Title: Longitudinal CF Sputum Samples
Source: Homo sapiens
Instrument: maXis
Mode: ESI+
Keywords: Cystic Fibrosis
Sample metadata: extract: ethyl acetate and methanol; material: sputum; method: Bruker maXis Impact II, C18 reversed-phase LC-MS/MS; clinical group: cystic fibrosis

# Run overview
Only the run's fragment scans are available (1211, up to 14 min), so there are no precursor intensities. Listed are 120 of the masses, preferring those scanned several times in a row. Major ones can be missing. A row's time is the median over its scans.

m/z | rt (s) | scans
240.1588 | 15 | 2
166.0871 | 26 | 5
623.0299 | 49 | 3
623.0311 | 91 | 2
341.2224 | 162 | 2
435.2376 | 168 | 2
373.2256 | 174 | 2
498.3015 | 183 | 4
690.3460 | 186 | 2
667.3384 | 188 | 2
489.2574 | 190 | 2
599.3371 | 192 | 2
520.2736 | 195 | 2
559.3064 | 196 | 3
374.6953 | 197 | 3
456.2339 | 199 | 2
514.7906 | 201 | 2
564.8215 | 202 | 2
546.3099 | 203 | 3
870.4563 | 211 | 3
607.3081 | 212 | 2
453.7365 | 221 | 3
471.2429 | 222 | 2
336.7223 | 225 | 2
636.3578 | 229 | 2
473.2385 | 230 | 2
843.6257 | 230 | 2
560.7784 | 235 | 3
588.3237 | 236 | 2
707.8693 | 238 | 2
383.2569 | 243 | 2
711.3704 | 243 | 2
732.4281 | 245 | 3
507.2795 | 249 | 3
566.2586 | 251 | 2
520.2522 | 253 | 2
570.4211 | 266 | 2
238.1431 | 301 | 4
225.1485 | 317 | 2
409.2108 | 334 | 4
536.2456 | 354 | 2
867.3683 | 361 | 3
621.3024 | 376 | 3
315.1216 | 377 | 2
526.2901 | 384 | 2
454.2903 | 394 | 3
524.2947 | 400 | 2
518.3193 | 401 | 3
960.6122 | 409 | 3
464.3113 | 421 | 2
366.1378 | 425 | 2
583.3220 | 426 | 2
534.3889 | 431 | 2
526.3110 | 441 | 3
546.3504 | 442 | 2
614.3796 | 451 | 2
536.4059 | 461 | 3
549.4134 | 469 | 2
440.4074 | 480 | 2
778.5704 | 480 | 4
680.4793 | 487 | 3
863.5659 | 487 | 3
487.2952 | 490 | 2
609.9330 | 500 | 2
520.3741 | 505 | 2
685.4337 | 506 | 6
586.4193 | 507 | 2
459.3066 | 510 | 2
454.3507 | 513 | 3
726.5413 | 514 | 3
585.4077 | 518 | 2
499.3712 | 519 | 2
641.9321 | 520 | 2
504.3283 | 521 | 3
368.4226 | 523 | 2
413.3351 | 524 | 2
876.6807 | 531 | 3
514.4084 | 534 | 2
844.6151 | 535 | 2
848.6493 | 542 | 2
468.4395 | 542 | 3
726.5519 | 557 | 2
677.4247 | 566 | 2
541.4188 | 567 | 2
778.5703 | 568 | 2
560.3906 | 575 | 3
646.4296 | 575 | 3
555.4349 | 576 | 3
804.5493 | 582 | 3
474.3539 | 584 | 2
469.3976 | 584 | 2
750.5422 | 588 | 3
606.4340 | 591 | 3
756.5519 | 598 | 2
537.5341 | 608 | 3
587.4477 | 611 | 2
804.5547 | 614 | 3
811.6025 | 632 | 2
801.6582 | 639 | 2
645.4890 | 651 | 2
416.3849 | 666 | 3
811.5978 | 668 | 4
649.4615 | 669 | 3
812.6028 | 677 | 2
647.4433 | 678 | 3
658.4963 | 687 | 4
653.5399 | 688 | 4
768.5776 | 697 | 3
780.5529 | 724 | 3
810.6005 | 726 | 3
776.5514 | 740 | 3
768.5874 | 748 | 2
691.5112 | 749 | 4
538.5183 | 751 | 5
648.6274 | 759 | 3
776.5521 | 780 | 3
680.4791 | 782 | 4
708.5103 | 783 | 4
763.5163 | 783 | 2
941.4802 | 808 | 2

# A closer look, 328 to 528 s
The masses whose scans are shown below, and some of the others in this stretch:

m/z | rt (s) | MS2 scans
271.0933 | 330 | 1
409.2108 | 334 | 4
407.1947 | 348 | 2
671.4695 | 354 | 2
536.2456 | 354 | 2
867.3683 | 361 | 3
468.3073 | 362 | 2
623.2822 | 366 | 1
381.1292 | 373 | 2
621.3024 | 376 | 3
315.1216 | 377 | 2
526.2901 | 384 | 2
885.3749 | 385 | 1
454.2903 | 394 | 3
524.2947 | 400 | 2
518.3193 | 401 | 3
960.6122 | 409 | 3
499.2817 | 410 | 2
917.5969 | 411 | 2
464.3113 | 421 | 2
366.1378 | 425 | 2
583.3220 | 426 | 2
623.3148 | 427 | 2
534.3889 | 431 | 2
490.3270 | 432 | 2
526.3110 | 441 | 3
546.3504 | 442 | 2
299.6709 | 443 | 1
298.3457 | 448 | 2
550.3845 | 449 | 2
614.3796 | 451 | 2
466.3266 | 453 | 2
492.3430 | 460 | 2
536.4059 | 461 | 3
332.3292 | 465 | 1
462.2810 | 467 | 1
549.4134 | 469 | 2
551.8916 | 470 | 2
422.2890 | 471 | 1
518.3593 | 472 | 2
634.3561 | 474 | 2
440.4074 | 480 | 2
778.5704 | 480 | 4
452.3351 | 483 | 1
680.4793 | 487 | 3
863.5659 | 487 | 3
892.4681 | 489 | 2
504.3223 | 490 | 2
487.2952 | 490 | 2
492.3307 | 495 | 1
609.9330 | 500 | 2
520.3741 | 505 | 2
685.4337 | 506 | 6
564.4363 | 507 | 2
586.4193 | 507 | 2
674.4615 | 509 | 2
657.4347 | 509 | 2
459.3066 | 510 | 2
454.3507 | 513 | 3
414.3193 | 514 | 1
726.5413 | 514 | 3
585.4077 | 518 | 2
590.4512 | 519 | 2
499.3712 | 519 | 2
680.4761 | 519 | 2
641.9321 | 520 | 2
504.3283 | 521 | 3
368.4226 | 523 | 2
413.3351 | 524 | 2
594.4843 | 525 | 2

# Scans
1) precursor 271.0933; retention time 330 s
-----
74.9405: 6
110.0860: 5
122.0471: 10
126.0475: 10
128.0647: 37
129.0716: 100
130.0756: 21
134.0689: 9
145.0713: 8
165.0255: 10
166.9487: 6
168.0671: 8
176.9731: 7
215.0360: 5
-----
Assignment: Tentative composition C14H16NaO4+. Confidence 0.61.
Peak formulas, by exact mass: m/z 129.0716 C10H9+

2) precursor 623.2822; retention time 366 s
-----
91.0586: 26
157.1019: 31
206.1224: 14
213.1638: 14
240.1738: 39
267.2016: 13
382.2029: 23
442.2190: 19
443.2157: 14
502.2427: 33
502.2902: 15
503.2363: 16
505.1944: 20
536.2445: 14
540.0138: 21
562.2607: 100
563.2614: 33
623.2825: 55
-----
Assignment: Low-mass fragments fit 157.1019 C12H13+.

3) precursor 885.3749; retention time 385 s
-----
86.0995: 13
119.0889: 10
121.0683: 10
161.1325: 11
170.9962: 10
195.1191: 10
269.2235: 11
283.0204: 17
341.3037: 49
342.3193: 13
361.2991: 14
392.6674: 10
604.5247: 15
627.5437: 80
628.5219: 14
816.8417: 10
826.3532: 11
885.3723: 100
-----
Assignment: No annotation.

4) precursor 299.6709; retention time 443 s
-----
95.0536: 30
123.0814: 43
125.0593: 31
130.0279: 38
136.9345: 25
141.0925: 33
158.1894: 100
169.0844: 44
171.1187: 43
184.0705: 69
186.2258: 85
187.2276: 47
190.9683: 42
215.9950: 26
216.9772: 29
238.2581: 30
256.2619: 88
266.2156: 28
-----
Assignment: No annotation.

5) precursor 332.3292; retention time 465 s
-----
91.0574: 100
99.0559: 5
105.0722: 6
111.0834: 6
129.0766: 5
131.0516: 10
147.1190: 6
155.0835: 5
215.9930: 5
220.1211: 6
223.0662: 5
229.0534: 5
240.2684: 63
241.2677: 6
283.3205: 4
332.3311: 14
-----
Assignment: Ion formula C23H42N+; adduct and structure open. Much of the strong signal is not assigned to this ion.

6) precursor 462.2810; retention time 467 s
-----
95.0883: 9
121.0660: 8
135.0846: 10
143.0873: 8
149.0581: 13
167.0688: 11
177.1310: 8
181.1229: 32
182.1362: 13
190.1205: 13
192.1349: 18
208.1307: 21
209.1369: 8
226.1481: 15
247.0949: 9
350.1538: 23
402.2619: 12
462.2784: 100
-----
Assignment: Precursor loses C2H4O2 to 402.2619. Low-mass fragments fit 121.0660 C8H9O+.

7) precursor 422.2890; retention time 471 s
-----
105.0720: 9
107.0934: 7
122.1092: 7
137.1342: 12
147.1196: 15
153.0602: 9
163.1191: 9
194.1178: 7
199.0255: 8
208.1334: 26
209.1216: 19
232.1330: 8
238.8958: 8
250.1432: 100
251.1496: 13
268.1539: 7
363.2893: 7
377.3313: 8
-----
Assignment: Tentative composition C24H40NO5+. Confidence 0.53.
Peak formulas, by exact mass: m/z 363.2893 C23H39O3+ (CHNO2 lost); m/z 268.1539 C14H22NO4+; m/z 250.1432 C14H20NO3+; m/z 232.1330 C14H18NO2+; m/z 208.1334 C12H18NO2+; m/z 194.1178 C11H16NO2+; m/z 137.1342 C10H17+

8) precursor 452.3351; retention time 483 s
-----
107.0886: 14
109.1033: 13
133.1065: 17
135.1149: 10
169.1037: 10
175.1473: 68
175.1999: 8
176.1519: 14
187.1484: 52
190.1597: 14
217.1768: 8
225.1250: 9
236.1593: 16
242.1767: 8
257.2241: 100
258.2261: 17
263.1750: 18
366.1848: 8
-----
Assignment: Ion C26H46NO5+, likely [M+NH4]+ of C26H42O5; structure open.

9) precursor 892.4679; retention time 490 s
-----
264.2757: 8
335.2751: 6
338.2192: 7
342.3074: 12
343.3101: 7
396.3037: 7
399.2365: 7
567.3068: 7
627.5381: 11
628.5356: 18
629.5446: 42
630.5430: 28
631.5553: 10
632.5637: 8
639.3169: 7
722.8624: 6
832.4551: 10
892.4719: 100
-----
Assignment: Precursor loses C2H4O2 to 832.4551.

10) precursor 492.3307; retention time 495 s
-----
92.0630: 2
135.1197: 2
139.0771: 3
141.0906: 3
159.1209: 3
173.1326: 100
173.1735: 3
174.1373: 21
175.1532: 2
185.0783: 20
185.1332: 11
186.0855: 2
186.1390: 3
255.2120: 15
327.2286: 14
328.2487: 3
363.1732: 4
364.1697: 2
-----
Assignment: Ion formula C28H46NO6+; adduct and structure open. A better scan would help confirm this. Confidence 0.94.
Peak formulas, by exact mass: m/z 255.2120 C19H27+; m/z 185.1332 C14H17+; m/z 173.1326 C13H17+

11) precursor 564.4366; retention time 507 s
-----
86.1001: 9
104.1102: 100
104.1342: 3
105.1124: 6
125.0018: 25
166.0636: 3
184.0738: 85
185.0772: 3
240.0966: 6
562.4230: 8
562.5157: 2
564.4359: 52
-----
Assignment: Tentative composition C30H63NO6P+. A better scan would help confirm this. Confidence 0.80.
Peak formulas, by exact mass: m/z 564.4359 C30H63NO6P+ (precursor); m/z 184.0738 C5H15NO4P+

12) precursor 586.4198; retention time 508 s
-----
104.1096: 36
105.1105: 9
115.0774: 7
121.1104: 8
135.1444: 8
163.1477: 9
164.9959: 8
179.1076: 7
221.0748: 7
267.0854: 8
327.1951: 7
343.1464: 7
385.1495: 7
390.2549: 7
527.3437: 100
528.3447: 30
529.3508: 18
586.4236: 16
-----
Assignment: Tentative composition C30H62NNaO6P+.

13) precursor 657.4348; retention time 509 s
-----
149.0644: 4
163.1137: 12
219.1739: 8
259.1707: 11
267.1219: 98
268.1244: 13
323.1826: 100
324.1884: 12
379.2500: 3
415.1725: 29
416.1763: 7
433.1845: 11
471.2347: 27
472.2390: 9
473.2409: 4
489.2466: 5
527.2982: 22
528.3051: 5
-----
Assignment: [M+H]+ of C39H60O8; best candidate, uncertain: CC(C)(C)c1cc(CCC(=O)OCC(CO)(CO)COC(=O)CCc2cc(C(C)(C)C)c(O)c(C(C)(C)C)c2)cc(C(C)(C)C)c1O. Confidence 0.64.
Ranked candidates for C39H60O8 [M+H]+: CC(C)(C)c1cc(CCC(=O)OCC(CO)(CO)COC(=O)CCc2cc(C(C)(C)C)c(O)c(C(C)(C)C)c2)cc(C(C)(C)C)c1O: 64%; CC(C)(C)c1cc(CCC(=O)OCC(C)(COC(=O)CCc2cc(C(C)(C)C)c(O)c(C(C)(C)C)c2)C(O)O)cc(C(C)(C)C)c1O: 7%; not listed: 29%
Peak formulas, by exact mass: m/z 527.2982 C31H43O7+; m/z 489.2466 C27H37O8+; m/z 433.1845 C23H29O8+; m/z 323.1826 C25H23+; m/z 267.1219 C14H19O5+; m/z 259.1707 C17H23O2+; m/z 219.1739 C15H23O+

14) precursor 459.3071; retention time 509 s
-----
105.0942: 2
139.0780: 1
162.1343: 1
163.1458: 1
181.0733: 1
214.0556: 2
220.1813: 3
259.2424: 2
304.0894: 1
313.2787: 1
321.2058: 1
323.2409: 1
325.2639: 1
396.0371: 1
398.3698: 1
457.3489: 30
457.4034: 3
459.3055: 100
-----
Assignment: Tentative composition C26H44NaO5+. This ion alone may not settle the call.

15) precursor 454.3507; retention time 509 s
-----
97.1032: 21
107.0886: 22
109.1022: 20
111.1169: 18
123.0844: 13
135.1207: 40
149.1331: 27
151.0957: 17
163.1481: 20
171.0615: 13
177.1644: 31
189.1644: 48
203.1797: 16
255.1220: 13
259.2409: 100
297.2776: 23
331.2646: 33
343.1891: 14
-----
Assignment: Tentative composition C26H48NO5+. Confidence 0.82.
Peak formulas, by exact mass: m/z 297.2776 C19H37O2+; m/z 259.2409 C19H31+; m/z 255.1220 C13H19O5+; m/z 203.1797 C15H23+; m/z 189.1644 C14H21+; m/z 177.1644 C13H21+; m/z 163.1481 C12H19+; m/z 151.0957 C6H15O4+; m/z 149.1331 C11H17+; m/z 111.1169 C8H15+; m/z 109.1022 C8H13+

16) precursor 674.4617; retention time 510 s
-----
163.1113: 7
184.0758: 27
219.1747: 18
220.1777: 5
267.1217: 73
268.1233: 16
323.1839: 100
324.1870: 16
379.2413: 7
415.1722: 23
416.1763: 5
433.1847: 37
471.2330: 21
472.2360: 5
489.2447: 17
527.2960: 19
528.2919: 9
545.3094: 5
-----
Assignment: Elutes with scan 13, and the two masses fit one molecule, C39H60O8, as [M+H]+ there and [M+NH4]+ here. So this ion is probably C39H64NO8+.
Peak formulas, by exact mass: m/z 545.3094 C31H45O8+; m/z 433.1847 C23H29O8+; m/z 323.1839 C18H27O5+; m/z 267.1217 C14H19O5+; m/z 219.1747 C15H23O+; m/z 184.0758 C12H10NO+; m/z 163.1113 C11H15O+

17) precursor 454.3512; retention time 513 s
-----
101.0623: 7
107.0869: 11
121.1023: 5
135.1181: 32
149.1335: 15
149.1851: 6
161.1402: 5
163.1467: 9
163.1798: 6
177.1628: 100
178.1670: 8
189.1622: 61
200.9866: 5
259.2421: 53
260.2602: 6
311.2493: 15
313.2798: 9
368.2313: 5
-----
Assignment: Tentative composition C26H48NO5+. Confidence 0.59.
Peak formulas, by exact mass: m/z 260.2602 C15H34NO2+; m/z 259.2421 C19H31+; m/z 177.1628 C13H21+; m/z 149.1335 C11H17+; m/z 135.1181 C10H15+; m/z 121.1023 C9H13+; m/z 107.0869 C8H11+

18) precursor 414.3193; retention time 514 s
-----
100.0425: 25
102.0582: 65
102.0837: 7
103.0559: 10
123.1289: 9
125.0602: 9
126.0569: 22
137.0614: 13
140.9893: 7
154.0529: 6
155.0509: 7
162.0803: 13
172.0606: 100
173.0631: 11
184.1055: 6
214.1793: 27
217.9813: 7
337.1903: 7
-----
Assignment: Not annotated.

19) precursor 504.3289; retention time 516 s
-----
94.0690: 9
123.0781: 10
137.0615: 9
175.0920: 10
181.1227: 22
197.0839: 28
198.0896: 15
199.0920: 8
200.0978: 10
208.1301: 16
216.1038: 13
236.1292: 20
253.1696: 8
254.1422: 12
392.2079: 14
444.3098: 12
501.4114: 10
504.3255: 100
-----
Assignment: Precursor loses C2H4O2 to 444.3098.

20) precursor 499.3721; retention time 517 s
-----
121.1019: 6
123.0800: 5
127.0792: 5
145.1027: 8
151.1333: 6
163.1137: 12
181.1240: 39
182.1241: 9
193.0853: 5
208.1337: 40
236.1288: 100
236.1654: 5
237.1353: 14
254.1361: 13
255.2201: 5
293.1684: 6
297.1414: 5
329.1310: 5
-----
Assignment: Low-mass fragments fit 145.1027 C11H13+, 121.1019 C9H13+.

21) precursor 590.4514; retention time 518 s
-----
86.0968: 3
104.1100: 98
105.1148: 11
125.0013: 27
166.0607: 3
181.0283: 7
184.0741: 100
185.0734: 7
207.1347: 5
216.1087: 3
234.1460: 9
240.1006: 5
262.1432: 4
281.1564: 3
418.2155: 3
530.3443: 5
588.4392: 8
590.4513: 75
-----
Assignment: Tentatively the lipid LPC O-24:2 (C32H64NO6P, [M+H]+). Confidence 0.59.
Peak formulas, by exact mass: m/z 590.4513 C32H65NO6P+ (precursor); m/z 184.0741 C5H15NO4P+; m/z 125.0013 C2H6O4P+

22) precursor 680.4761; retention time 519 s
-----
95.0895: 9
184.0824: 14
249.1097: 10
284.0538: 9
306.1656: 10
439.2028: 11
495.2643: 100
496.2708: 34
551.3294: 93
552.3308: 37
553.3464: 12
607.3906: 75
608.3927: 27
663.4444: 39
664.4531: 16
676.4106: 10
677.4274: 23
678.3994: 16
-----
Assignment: Tentative composition C42H67NO4P+. Confidence 0.58.
Peak formulas, by exact mass: m/z 664.4531 C41H63NO4P+ (CH4 lost); m/z 607.3906 C38H56O4P+ (C4H11N lost); m/z 553.3464 C34H50O4P+; m/z 551.3294 C34H48O4P+; m/z 495.2643 C30H40O4P+; m/z 439.2028 C26H32O4P+

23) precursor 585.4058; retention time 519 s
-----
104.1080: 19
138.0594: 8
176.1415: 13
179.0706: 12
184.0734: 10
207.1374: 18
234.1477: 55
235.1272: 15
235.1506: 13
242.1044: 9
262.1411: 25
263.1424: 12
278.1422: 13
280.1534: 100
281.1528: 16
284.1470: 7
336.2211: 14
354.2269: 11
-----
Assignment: Low-mass fragments fit 104.1080 C5H14NO+. Commonly read as 104.1080 (choline), though other structures fit.

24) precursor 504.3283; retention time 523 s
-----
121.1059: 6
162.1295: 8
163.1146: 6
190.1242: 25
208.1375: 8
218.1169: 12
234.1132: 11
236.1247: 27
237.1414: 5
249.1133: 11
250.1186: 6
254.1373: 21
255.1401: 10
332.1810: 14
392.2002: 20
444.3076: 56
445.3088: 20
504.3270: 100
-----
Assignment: Precursor loses C2H4O2 to 444.3076.

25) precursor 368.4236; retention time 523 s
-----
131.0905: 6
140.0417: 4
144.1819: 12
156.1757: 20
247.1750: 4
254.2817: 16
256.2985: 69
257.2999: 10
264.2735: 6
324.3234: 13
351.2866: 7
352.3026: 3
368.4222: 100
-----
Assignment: Low-mass fragments fit 156.1757 C10H22N+. Ranked ion formulas (unconfirmed): C25H54N+, score 0.24.

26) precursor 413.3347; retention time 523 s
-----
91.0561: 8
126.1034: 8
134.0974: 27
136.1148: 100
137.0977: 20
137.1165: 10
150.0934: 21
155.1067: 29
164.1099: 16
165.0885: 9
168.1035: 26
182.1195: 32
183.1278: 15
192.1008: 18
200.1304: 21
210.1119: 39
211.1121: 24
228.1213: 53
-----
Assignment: Tentative composition C23H45N2O4+. Confidence 0.78.
Peak formulas, by exact mass: m/z 211.1121 C15H15O+; m/z 210.1119 C11H16NO3+; m/z 192.1008 C11H14NO2+; m/z 182.1195 C10H16NO2+; m/z 168.1035 C9H14NO2+; m/z 165.0885 C5H13N2O4+; m/z 155.1067 C9H15O2+; m/z 137.0977 C9H13O+; m/z 134.0974 C9H12N+

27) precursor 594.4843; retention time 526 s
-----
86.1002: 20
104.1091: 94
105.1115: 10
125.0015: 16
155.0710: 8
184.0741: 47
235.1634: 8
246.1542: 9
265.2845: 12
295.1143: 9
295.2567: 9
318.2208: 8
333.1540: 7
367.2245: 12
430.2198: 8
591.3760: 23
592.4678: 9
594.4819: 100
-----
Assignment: Tentative composition C32H69NO6P+.

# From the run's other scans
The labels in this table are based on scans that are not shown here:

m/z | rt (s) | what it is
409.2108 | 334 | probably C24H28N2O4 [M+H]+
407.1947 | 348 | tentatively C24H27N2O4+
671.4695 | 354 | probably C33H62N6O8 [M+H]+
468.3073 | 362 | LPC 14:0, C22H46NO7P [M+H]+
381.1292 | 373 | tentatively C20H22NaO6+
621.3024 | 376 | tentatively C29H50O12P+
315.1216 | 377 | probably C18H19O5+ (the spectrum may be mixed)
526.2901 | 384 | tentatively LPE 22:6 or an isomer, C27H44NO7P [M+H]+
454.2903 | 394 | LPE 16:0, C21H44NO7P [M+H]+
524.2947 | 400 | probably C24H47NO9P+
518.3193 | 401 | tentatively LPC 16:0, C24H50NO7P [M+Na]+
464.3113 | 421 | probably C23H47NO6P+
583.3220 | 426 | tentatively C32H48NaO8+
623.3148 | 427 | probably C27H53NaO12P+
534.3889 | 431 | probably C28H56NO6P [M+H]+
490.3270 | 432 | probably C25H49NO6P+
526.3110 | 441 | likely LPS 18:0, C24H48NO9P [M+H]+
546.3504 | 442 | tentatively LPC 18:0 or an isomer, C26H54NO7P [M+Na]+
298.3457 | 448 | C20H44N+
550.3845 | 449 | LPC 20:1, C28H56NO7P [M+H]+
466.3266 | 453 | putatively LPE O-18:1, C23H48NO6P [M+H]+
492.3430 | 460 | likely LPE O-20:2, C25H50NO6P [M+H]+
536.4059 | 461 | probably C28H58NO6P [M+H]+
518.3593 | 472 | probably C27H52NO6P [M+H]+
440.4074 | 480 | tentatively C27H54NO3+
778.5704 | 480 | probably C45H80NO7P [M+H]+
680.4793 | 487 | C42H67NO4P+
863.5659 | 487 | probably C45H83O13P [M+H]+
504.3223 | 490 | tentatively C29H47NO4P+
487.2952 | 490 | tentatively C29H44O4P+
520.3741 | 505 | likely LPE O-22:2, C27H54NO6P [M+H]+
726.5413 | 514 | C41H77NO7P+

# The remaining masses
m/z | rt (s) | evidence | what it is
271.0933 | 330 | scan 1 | tentatively C14H16NaO4+
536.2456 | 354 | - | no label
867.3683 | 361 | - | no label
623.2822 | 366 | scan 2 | no label
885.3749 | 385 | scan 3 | no label
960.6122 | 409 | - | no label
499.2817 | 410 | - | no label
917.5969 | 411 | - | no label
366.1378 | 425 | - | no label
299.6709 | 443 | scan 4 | no label
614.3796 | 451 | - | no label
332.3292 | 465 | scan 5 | probably C23H42N+ (the spectrum may be mixed)
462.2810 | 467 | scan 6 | no label
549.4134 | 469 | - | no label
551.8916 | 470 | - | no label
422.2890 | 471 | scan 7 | tentatively C24H40NO5+
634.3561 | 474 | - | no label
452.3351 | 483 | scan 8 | probably C26H42O5 [M+NH4]+
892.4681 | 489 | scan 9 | no label
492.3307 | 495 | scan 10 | probably C28H46NO6+
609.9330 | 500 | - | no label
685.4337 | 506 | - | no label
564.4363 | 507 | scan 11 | tentatively C30H63NO6P+
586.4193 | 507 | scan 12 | tentatively C30H62NNaO6P+
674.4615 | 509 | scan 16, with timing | probably [M+NH4]+ of the molecule that gives 657.4347 (C39H60O8), usually a lab contaminant
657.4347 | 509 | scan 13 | tentatively CC(C)(C)c1cc(CCC(=O)OCC(CO)(CO)COC(=O)CCc2cc(C(C)(C)C)c(O)c(C(C)(C)C)c2)cc(C(C)(C)C)c1O, C39H60O8 [M+H]+, usually a lab contaminant
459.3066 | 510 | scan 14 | tentatively C26H44NaO5+
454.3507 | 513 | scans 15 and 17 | tentatively C26H48NO5+
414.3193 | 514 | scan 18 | no label
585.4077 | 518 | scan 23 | no label
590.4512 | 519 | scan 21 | tentatively LPC O-24:2, C32H64NO6P [M+H]+
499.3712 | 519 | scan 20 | no label
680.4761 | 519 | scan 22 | tentatively C42H67NO4P+
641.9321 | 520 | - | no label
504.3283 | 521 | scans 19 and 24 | no label
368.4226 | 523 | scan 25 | no label
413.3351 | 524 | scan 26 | tentatively C23H45N2O4+
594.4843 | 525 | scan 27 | tentatively C32H69NO6P+

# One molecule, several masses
- At 509 s, 2 masses probably come from one molecule, tentatively CC(C)(C)c1cc(CCC(=O)OCC(CO)(CO)COC(=O)CCc2cc(C(C)(C)C)c(O)c(C(C)(C)C)c2)cc(C(C)(C)C)c1O (C39H60O8), usually a lab contaminant: 657.4347 [M+H]+ and 674.4615 [M+NH4]+.